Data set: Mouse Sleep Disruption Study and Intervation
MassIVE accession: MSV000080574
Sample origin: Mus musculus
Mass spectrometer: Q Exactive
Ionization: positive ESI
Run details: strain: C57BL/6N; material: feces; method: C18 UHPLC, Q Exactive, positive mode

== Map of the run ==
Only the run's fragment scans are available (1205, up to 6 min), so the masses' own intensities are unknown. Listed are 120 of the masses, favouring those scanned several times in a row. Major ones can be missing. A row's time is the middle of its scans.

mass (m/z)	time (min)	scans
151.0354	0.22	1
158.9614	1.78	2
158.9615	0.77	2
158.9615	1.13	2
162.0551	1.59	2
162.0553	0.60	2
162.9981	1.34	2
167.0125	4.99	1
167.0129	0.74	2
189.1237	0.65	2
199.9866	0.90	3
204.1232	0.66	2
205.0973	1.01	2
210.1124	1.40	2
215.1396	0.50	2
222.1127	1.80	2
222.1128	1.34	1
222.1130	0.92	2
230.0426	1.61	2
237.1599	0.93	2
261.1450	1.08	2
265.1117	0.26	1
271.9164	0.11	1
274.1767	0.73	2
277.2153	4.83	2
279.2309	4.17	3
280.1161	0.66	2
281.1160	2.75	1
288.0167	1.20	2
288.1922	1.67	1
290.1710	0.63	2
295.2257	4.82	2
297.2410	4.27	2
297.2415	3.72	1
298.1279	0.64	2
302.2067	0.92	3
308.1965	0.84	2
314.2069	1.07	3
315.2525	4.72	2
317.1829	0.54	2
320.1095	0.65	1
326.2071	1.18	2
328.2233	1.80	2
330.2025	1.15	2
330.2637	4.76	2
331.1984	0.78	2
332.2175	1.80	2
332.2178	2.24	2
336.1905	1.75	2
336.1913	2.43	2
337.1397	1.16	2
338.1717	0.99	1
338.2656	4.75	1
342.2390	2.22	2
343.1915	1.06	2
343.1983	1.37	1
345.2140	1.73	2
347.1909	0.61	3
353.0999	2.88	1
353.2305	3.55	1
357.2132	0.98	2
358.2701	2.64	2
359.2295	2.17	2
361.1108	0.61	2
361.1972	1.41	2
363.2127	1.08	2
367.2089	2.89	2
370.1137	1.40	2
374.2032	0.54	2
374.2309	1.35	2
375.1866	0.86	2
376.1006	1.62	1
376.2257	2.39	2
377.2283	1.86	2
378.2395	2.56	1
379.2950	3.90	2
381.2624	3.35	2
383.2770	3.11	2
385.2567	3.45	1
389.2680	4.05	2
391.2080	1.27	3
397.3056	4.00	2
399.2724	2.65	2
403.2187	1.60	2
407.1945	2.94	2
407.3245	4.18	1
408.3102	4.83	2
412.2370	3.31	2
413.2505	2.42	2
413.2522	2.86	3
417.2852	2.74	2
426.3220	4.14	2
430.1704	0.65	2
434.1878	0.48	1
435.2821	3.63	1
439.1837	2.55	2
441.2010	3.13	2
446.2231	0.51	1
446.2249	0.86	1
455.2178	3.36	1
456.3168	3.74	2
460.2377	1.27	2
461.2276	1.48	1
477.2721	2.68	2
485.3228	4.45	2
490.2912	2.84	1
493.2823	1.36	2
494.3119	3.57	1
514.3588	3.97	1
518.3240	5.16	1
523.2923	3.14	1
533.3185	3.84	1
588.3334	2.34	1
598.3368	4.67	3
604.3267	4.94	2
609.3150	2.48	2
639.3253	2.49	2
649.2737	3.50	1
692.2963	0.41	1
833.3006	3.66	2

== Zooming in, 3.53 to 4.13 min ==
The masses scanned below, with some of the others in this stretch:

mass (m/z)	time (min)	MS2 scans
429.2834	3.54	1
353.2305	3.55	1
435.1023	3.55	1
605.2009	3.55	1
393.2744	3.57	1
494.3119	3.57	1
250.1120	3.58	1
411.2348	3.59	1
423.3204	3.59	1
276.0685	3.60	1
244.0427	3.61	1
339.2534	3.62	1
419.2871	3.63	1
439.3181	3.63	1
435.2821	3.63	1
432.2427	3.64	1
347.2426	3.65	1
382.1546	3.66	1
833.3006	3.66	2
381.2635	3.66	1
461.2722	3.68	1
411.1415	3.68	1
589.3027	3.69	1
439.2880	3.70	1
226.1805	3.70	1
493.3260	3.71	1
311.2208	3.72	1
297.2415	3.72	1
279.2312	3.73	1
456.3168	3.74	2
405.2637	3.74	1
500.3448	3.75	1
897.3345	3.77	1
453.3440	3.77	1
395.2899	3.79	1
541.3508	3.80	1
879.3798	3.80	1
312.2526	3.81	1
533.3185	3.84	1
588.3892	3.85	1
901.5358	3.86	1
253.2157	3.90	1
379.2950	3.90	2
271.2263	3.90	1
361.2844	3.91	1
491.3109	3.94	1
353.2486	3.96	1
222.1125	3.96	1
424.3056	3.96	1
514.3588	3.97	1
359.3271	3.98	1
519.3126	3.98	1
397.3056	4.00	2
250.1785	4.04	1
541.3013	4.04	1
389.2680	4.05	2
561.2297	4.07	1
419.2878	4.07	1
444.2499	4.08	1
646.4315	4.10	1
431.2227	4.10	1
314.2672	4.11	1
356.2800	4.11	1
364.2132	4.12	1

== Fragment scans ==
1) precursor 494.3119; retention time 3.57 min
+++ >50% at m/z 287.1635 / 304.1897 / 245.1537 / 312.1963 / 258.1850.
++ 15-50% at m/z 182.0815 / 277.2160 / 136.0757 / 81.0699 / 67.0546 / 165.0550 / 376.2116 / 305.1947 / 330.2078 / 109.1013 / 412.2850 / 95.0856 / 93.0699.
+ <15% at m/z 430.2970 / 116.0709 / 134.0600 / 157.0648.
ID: Likely formula C27H43NO7 ([M+H]+, ion C27H44NO7+). Confidence 0.87.
Assigned peaks:
- 430.2970 C26H40NO4+ loss of CH2O2 + H2O
- 412.2850 C26H38NO3+
- 376.2116 C21H30NO5+ loss of C6H14O2
- 330.2078 C20H28NO3+ loss of C7H16O4
- 304.1897 C18H26NO3+ loss of C9H18O4
- 287.1635 C18H23O3+
- 277.2160 C18H29O2+
- 258.1850 C17H24NO+
- 245.1537 C16H21O2+
- 182.0815 C9H12NO3+
- 165.0550 C9H9O3+
- 157.0648 C11H9O+
- 136.0757 C8H10NO+
- 134.0600 C8H8NO+
- 116.0709 C5H10NO2+
- 109.1013 C8H13+
- 95.0856 C7H11+
- 93.0699 C7H9+
- 81.0699 C6H9+
- 67.0546 C5H7+

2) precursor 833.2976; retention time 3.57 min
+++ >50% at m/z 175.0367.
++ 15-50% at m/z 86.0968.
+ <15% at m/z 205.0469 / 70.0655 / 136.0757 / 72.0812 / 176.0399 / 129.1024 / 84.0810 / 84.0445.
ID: Low-mass fragments fit 86.0968 C5H12N+, 72.0812 C4H10N+, 70.0655 C4H8N+. Often a marker: 86.0968 (leucine or isoleucine immonium); isomers are possible. Formula: undetermined. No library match.

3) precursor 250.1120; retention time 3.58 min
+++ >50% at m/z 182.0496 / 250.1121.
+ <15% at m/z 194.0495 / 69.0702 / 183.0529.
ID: Tentatively N-(3-methylbut-2-enyl)-2-methylsulfanyl-7H-purin-6-amine, CSc1nc(NCC=C(C)C)c2[nH]cnc2n1 (C11H15N5S, [M+H]+). Confidence 0.62.
Assigned peaks:
- 250.1121 precursor
- 194.0495 C7H8N5S+ loss of C4H8
- 182.0496 C6H8N5S+ loss of C5H8
- 69.0702 C5H9+ loss of C6H7N5S
Ranked candidates for C11H15N5S [M+H]+:
- 62% N-(3-methylbut-2-enyl)-2-methylsulfanyl-7H-purin-6-amine, CSc1nc(NCC=C(C)C)c2[nH]cnc2n1
- 38% something else

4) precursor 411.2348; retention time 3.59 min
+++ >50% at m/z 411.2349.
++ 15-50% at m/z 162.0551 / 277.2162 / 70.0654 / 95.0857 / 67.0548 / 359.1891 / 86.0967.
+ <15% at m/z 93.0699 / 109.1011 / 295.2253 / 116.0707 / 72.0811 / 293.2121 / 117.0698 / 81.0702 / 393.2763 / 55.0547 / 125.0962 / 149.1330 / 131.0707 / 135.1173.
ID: Low-mass fragments fit 149.1330 C11H17+, 135.1173 C10H15+, 131.0707 C6H11O3+, 117.0698 C9H9+, 116.0707 C5H10NO2+, 109.1011 C8H13+, 95.0857 C7H11+, 93.0699 C7H9+, 86.0967 C5H12N+, 81.0702 C6H9+, 72.0811 C4H10N+, 70.0654 C4H8N+, 67.0548 C5H7+, 55.0547 C4H7+. Often a marker: 86.0967 (leucine or isoleucine immonium), 70.0654 (proline immonium); isomers are possible. Formula: undetermined. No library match.

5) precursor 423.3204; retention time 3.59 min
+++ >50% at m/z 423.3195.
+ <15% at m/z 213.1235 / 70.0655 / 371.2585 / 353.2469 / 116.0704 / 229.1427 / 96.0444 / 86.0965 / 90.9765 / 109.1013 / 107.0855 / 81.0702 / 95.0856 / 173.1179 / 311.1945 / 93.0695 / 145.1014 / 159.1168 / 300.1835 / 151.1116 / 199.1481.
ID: Low-mass fragments fit 173.1179 C9H17O3+, 145.1014 C11H13+, 116.0704 C5H10NO2+, 109.1013 C8H13+, 107.0855 C8H11+, 95.0856 C7H11+, 93.0695 C7H9+, 86.0965 C5H12N+, 81.0702 C6H9+, 70.0655 C4H8N+. Often a marker: 70.0655 (proline immonium); isomers are possible. Candidate ion formulas, none certain: C24H43N2O4+ 0.33. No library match.

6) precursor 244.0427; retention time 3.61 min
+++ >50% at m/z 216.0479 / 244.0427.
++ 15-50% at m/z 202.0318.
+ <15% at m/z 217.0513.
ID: Likely formula C13H9NO2S ([M+H]+, ion C13H10NO2S+). Confidence 0.71.
Assigned peaks:
- 244.0427 precursor
- 216.0479 C12H10NOS+ loss of CO
- 202.0318 C11H8NOS+ loss of C2H2O

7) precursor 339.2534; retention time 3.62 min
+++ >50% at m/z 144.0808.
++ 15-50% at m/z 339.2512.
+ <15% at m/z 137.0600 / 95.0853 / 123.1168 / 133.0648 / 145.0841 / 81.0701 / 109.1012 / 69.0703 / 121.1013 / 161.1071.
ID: Best ion formula, uncertain: C20H35O4+. Much of the strong signal is not assigned to this ion.

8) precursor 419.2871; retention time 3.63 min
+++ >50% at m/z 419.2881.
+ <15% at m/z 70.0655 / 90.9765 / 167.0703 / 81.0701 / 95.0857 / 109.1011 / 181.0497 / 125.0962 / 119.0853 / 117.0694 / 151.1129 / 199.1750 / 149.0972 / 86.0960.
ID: Likely formula C22H40N2O4 ([M+Na]+, ion C22H40N2NaO4+). Another ion of the same compound would help confirm this. Confidence 0.72.
Assigned peaks:
- 419.2881 precursor
- 181.0497 C9H9O4+
- 167.0703 C9H11O3+
- 125.0962 C8H13O+
- 119.0853 C9H11+
- 117.0694 C9H9+
- 109.1011 C8H13+
- 95.0857 C7H11+
- 86.0960 C5H12N+
- 81.0701 C6H9+
- 70.0655 C4H8N+

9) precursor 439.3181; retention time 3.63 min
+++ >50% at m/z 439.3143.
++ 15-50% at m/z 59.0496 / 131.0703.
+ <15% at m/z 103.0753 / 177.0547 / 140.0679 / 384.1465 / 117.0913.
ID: Candidate ion formulas, none certain: C29H43O3+ 0.69; C24H43N2O5+ 0.19. Under C29H43O3+: assigned ions: 177.0547 C10H9O3+, 131.0703 C6H11O3+, 117.0913 C6H13O2+, 103.0753 C5H11O2+, 59.0496 C3H7O+. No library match.

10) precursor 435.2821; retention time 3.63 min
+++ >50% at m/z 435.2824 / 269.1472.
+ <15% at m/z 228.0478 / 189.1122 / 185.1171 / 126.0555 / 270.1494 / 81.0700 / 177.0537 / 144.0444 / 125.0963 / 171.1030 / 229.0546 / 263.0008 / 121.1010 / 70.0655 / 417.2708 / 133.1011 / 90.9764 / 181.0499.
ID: Best ion formula, uncertain: C22H40N2NaO5+. Another ion of the same compound would help confirm this. Confidence 0.75.
Assigned peaks:
- 435.2824 precursor
- 417.2708 C22H38N2NaO4+ loss of H2O
- 269.1472 C11H22N2NaO4+ loss of C11H18O
- 189.1122 C9H17O4+
- 185.1171 C10H17O3+
- 181.0499 C9H9O4+
- 177.0537 C10H9O3+
- 144.0444 C9H6NO+
- 133.1011 C10H13+
- 126.0555 C6H8NO2+
- 125.0963 C8H13O+
- 121.1010 C9H13+
- 81.0700 C6H9+
- 70.0655 C4H8N+

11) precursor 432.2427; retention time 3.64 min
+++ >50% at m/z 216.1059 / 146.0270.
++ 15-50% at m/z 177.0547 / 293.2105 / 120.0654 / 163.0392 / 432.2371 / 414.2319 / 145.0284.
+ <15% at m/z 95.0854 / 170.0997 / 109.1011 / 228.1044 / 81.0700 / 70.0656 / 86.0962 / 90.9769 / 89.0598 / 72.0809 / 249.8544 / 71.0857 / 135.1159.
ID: Best ion formula, uncertain: C21H38NO6S+. Confidence 0.74.
Assigned peaks:
- 432.2371 precursor
- 414.2319 C21H36NO5S+ loss of H2O
- 293.2105 C18H29O3+ loss of C3H9NO3S
- 228.1044 C11H18NO2S+
- 216.1059 C10H18NO2S+
- 177.0547 C10H9O3+
- 170.0997 C9H16NS+
- 163.0392 C9H7O3+
- 146.0270 C5H8NO2S+
- 145.0284 C9H5O2+
- 135.1159 C10H15+
- 120.0654 C4H10NO3+
- 109.1011 C8H13+
- 95.0854 C7H11+
- 86.0962 C5H12N+
- 81.0700 C6H9+
- 72.0809 C4H10N+
- 71.0857 C5H11+
- 70.0656 C4H8N+

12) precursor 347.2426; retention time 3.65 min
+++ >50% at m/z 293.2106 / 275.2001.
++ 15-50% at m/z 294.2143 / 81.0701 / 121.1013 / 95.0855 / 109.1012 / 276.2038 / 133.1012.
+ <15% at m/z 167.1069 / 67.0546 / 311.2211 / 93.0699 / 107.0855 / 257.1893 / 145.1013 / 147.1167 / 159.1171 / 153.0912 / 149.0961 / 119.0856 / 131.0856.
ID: Likely formula C18H34O6 ([M+H]+, ion C18H35O6+). Confidence 1.00.
Assigned peaks:
- 311.2211 C18H31O4+ loss of 2 H2O
- 293.2106 C18H29O3+ loss of 3 H2O
- 275.2001 C18H27O2+
- 257.1893 C18H25O+
- 167.1069 C10H15O2+
- 159.1171 C12H15+
- 153.0912 C9H13O2+
- 149.0961 C10H13O+
- 147.1167 C11H15+
- 145.1013 C11H13+
- 133.1012 C10H13+
- 131.0856 C10H11+
- 121.1013 C9H13+
- 119.0856 C9H11+
- 109.1012 C8H13+
- 107.0855 C8H11+
- 95.0855 C7H11+
- 93.0699 C7H9+
- 81.0701 C6H9+
- 67.0546 C5H7+

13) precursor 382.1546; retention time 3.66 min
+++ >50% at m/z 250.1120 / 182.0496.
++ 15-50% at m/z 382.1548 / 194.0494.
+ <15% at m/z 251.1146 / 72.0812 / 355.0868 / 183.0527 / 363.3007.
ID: Likely CSc1nc(NCC=C(C)C)c2ncn(C3OC(CO)C(O)C3O)c2n1 (C16H23N5O4S, [M+H]+). Confidence 0.74. Likely class: Purine nucleosides.
Assigned peaks:
- 382.1548 precursor
- 250.1120 C11H16N5S+ from *n1cnc2c(NCC=C(C)C)nc(SC)nc21
- 182.0496 C6H8N5S+
- 72.0812 C4H10N+
Ranked candidates for C16H23N5O4S [M+H]+:
- 74% CSc1nc(NCC=C(C)C)c2ncn(C3OC(CO)C(O)C3O)c2n1
- 26% something else

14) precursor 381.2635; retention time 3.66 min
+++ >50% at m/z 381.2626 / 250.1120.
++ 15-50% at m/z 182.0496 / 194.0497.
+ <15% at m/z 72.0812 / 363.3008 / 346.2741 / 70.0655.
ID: Best ion formula, uncertain: C22H37O5+. This scan alone may not settle the call. Much of the strong signal is not assigned to this ion.

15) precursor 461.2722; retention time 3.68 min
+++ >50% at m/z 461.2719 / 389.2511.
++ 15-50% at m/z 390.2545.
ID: [M+Na]+ of C21H42O9; a weak lead is CCCCCCOCCOCCOCCOCCOCCOCCOCCC(=O)O or something close to it. Confidence 0.51. Likely class: Carboxylic acids and derivatives.
Ranked candidates for C21H42O9 [M+Na]+:
- 38% CCCCCCOCCOCCOCCOCCOCCOCCOCCC(=O)O
- 17% CC(O)COC(C)COC(C)COC(C)COC(C)COC(C)COCCC(=O)O
- 3% CC(O)COC(C)COC(C)COC(C)COC(C)COC(C)COC(C)C(=O)O (in silico)
- 42% something else

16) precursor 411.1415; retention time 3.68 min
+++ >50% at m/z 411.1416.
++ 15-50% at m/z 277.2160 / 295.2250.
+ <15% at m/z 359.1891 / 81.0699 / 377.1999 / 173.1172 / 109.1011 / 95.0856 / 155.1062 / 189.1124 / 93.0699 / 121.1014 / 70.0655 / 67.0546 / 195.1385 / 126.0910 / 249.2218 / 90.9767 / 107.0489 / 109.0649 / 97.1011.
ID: Low-mass fragments fit 121.1014 C9H13+, 109.1011 C8H13+, 97.1011 C7H13+, 95.0856 C7H11+, 93.0699 C7H9+, 81.0699 C6H9+, 70.0655 C4H8N+, 67.0546 C5H7+. Often a marker: 70.0655 (proline immonium); isomers are possible. Formula: undetermined. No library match.

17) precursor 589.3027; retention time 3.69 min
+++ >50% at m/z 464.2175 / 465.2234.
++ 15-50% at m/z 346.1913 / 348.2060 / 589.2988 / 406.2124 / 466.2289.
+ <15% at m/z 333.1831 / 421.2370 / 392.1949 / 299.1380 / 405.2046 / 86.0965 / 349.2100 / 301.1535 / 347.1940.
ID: Likely formula C33H40N4O6 ([M+H]+, ion C33H41N4O6+). Confidence 0.82. Likely class: Tetrapyrroles and derivatives.
Assigned peaks:
- 589.2988 precursor
- 465.2234 C26H31N3O5+•
- 464.2175 C26H30N3O5+ loss of C7H11NO
- 406.2124 C24H28N3O3+ loss of C9H13NO3
- 392.1949 C23H26N3O3+ loss of C10H15NO3
- 348.2060 C22H26N3O+
- 346.1913 C22H24N3O+
- 301.1535 C17H21N2O3+
- 299.1380 C17H19N2O3+
- 86.0965 C5H12N+
Ranked candidates for C33H40N4O6 [M+H]+:
- 10% CC=C1C(=CC2=NC(=Cc3[nH]c(CC4NC(=O)C(CC)=C4C)c(C)c3CCC(=O)O)C(CCC(=O)O)=C2C)NC(=O)C1C (in silico)
- 90% something else

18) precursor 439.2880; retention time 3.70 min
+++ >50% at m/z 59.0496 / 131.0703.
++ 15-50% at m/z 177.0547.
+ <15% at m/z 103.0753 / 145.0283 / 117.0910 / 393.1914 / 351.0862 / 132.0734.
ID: Appears at about the same time as scan 15, and the two masses fit one molecule, C21H42O9, as [M+Na]+ there and [M+H]+ here. That would make the ion C21H43O9+.
Assigned peaks:
- 177.0547 C10H9O3+
- 145.0283 C9H5O2+
- 131.0703 C6H11O3+
- 117.0910 C6H13O2+
- 103.0753 C5H11O2+
- 59.0496 C3H7O+
Ranked candidates for C21H42O9 [M+H]+:
- 15% CC(O)COC(C)COC(C)COC(C)COC(C)COC(C)COC(C)C(=O)O (in silico)
- 9% CC(O)COC(C)COC(C)COC(C)COC(C)COC(C)COCCC(=O)O
- 76% something else

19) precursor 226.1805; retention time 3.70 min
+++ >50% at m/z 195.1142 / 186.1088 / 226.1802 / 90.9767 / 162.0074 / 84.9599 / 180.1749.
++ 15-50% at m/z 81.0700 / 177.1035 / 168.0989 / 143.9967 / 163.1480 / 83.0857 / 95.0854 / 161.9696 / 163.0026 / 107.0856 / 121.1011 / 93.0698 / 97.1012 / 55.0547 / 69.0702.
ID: Best ion formula, uncertain: C13H24NO2+. Much of the strong signal is not assigned to this ion.

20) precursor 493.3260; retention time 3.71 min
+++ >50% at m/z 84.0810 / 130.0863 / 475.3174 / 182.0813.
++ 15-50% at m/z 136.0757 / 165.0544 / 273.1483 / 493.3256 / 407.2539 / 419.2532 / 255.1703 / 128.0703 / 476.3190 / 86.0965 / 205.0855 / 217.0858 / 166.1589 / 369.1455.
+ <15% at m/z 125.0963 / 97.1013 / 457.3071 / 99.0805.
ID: Likely formula C27H44N2O6 ([M+H]+, ion C27H45N2O6+). Confidence 0.77.
Assigned peaks:
- 493.3256 precursor
- 475.3174 C27H43N2O5+ loss of H2O
- 457.3071 C27H41N2O4+ loss of 2 H2O
- 419.2532 C23H35N2O5+ loss of C4H10O
- 407.2539 C22H35N2O5+ loss of C5H10O
- 273.1483 C17H21O3+
- 255.1703 C13H23N2O3+
- 217.0858 C13H13O3+
- 205.0855 C12H13O3+
- 182.0813 C9H12NO3+
- 166.1589 C11H20N+
- 165.0544 C9H9O3+
- 136.0757 C8H10NO+
- 130.0863 C6H12NO2+
- 128.0703 C6H10NO2+
- 125.0963 C8H13O+
- 99.0805 C6H11O+
- 97.1013 C7H13+
- 86.0965 C5H12N+
- 84.0810 C5H10N+

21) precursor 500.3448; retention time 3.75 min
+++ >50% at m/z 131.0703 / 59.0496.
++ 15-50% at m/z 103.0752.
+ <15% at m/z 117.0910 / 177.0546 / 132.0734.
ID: Likely formula C23H46O10 ([M+NH4]+, ion C23H50NO10+). Confidence 0.79.
Assigned peaks:
- 177.0546 C10H9O3+
- 131.0703 C6H11O3+
- 117.0910 C6H13O2+
- 103.0752 C5H11O2+
- 59.0496 C3H7O+

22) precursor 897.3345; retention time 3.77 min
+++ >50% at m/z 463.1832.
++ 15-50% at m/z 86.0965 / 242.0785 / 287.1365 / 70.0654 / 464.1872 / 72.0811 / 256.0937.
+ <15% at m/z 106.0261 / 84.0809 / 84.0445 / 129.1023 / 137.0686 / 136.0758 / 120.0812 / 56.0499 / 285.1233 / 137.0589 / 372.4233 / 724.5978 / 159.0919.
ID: Low-mass fragments fit 120.0812 C8H10N+, 86.0965 C5H12N+, 84.0809 C5H10N+, 84.0445 C4H6NO+, 72.0811 C4H10N+, 70.0654 C4H8N+, 56.0499 C3H6N+. Often a marker: 86.0965 (leucine or isoleucine immonium), 70.0654 (proline immonium); isomers are possible. Formula: undetermined. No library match.

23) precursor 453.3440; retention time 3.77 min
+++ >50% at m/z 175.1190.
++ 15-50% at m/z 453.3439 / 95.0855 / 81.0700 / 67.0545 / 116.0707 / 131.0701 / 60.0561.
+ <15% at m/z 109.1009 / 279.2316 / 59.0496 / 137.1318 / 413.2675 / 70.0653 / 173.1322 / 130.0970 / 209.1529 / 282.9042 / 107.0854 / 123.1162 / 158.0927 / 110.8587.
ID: Low-mass fragments fit 173.1322 C13H17+, 137.1318 C10H17+, 130.0970 C5H12N3O+, 116.0707 C5H10NO2+, 109.1009 C8H13+, 95.0855 C7H11+, 81.0700 C6H9+, 70.0653 C4H8N+, 67.0545 C5H7+, 59.0496 C3H7O+. Candidate ion formulas, none certain: C24H45N4O4+ 0.11. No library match.

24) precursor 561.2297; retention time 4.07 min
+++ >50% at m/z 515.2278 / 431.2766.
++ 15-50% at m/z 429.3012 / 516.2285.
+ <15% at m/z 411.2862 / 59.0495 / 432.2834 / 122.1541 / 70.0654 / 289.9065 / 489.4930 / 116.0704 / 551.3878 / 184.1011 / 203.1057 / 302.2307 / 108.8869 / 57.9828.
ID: Low-mass fragments fit 116.0704 C5H10NO2+, 70.0654 C4H8N+, 59.0495 C3H7O+. Formula: undetermined. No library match.

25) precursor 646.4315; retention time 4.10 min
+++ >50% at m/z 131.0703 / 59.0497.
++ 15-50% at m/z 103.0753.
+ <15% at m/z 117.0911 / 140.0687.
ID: Best ion formula, uncertain: C30H64NO13+. Confidence 0.72.
Assigned peaks:
- 131.0703 C6H11O3+
- 117.0911 C6H13O2+
- 103.0753 C5H11O2+
- 59.0497 C3H7O+

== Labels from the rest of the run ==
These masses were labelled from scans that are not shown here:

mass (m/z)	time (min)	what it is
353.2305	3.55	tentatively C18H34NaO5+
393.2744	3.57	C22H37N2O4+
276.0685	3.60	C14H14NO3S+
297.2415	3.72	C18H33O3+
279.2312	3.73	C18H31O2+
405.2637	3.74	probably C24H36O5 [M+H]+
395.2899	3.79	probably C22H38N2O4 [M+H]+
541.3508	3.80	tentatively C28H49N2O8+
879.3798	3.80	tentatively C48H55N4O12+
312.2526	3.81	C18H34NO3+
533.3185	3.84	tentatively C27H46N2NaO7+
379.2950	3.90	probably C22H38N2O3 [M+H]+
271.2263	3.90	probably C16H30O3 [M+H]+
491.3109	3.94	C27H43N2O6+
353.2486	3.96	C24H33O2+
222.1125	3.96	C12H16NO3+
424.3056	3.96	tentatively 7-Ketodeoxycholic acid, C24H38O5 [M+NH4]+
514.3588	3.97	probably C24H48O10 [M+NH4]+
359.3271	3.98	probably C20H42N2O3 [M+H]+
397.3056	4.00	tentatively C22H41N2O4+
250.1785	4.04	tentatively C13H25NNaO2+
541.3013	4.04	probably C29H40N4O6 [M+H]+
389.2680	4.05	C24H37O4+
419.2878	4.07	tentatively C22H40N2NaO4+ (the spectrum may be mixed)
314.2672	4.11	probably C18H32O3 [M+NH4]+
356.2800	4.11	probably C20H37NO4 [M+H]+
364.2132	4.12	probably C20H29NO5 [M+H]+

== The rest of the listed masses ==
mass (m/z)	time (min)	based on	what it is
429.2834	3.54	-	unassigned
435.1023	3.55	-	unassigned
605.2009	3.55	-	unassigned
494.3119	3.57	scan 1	probably C27H43NO7 [M+H]+
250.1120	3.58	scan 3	tentatively N-(3-methylbut-2-enyl)-2-methylsulfanyl-7H-purin-6-amine, C11H15N5S [M+H]+
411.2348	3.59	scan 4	unassigned
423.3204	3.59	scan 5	unassigned
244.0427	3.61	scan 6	probably C13H9NO2S [M+H]+
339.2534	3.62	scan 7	tentatively C20H35O4+ (the spectrum may be mixed)
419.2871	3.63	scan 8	probably C22H40N2O4 [M+Na]+
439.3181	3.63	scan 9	unassigned
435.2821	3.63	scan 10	tentatively C22H40N2NaO5+
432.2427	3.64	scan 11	tentatively C21H38NO6S+
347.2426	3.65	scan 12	probably C18H34O6 [M+H]+
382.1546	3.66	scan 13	likely CSc1nc(NCC=C(C)C)c2ncn(C3OC(CO)C(O)C3O)c2n1, C16H23N5O4S [M+H]+
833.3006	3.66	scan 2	unassigned
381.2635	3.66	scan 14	tentatively C22H37O5+ (the spectrum may be mixed)
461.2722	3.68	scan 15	tentatively CCCCCCOCCOCCOCCOCCOCCOCCOCCC(=O)O or an isomer, C21H42O9 [M+Na]+, usually a lab contaminant
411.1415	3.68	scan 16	unassigned
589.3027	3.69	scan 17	probably C33H40N4O6 [M+H]+
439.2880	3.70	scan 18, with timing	probably [M+H]+ of the molecule that gives 461.2722 (tentatively CCCCCCOCCOCCOCCOCCOCCOCCOCCC(=O)O or an isomer), usually a lab contaminant
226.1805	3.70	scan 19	tentatively C13H24NO2+ (the spectrum may be mixed)
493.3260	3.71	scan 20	probably C27H44N2O6 [M+H]+
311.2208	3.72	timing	probably [M+H-2H2O]+ of the molecule that gives 347.2426 (C18H34O6)
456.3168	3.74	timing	probably [M+NH4]+ of the molecule that gives 461.2722 (tentatively CCCCCCOCCOCCOCCOCCOCCOCCOCCC(=O)O or an isomer), usually a lab contaminant
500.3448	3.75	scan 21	probably C23H46O10 [M+NH4]+
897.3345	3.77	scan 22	unassigned
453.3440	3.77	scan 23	unassigned
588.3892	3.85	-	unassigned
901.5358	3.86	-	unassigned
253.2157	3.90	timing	probably [M+H-H2O]+ of the molecule that gives 271.2263 (C16H30O3)
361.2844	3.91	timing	probably [M+H-H2O]+ of the molecule that gives 379.2950 (C22H38N2O3)
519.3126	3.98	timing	probably [M+Na]+ of the molecule that gives 514.3588 (C24H48O10)
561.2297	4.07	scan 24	unassigned
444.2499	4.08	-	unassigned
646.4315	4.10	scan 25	tentatively C30H64NO13+
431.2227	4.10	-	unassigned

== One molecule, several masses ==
- At 3.65 min, 2 masses probably come from one molecule, C18H34O6: 347.2426 [M+H]+ and 311.2208 [M+H-2H2O]+.
- At 3.68 min, 3 masses probably come from one molecule, tentatively CCCCCCOCCOCCOCCOCCOCCOCCOCCC(=O)O or an isomer (C21H42O9), usually a lab contaminant: 461.2722 [M+Na]+, 439.2880 [M+H]+ and 456.3168 [M+NH4]+.
- At 3.90 min, 2 masses probably come from one molecule, C22H38N2O3: 379.2950 [M+H]+ and 361.2844 [M+H-H2O]+.
- At 3.90 min, 2 masses probably come from one molecule, C16H30O3: 271.2263 [M+H]+ and 253.2157 [M+H-H2O]+.
- At 3.97 min, 2 masses probably come from one molecule, C24H48O10: 514.3588 [M+NH4]+ and 519.3126 [M+Na]+.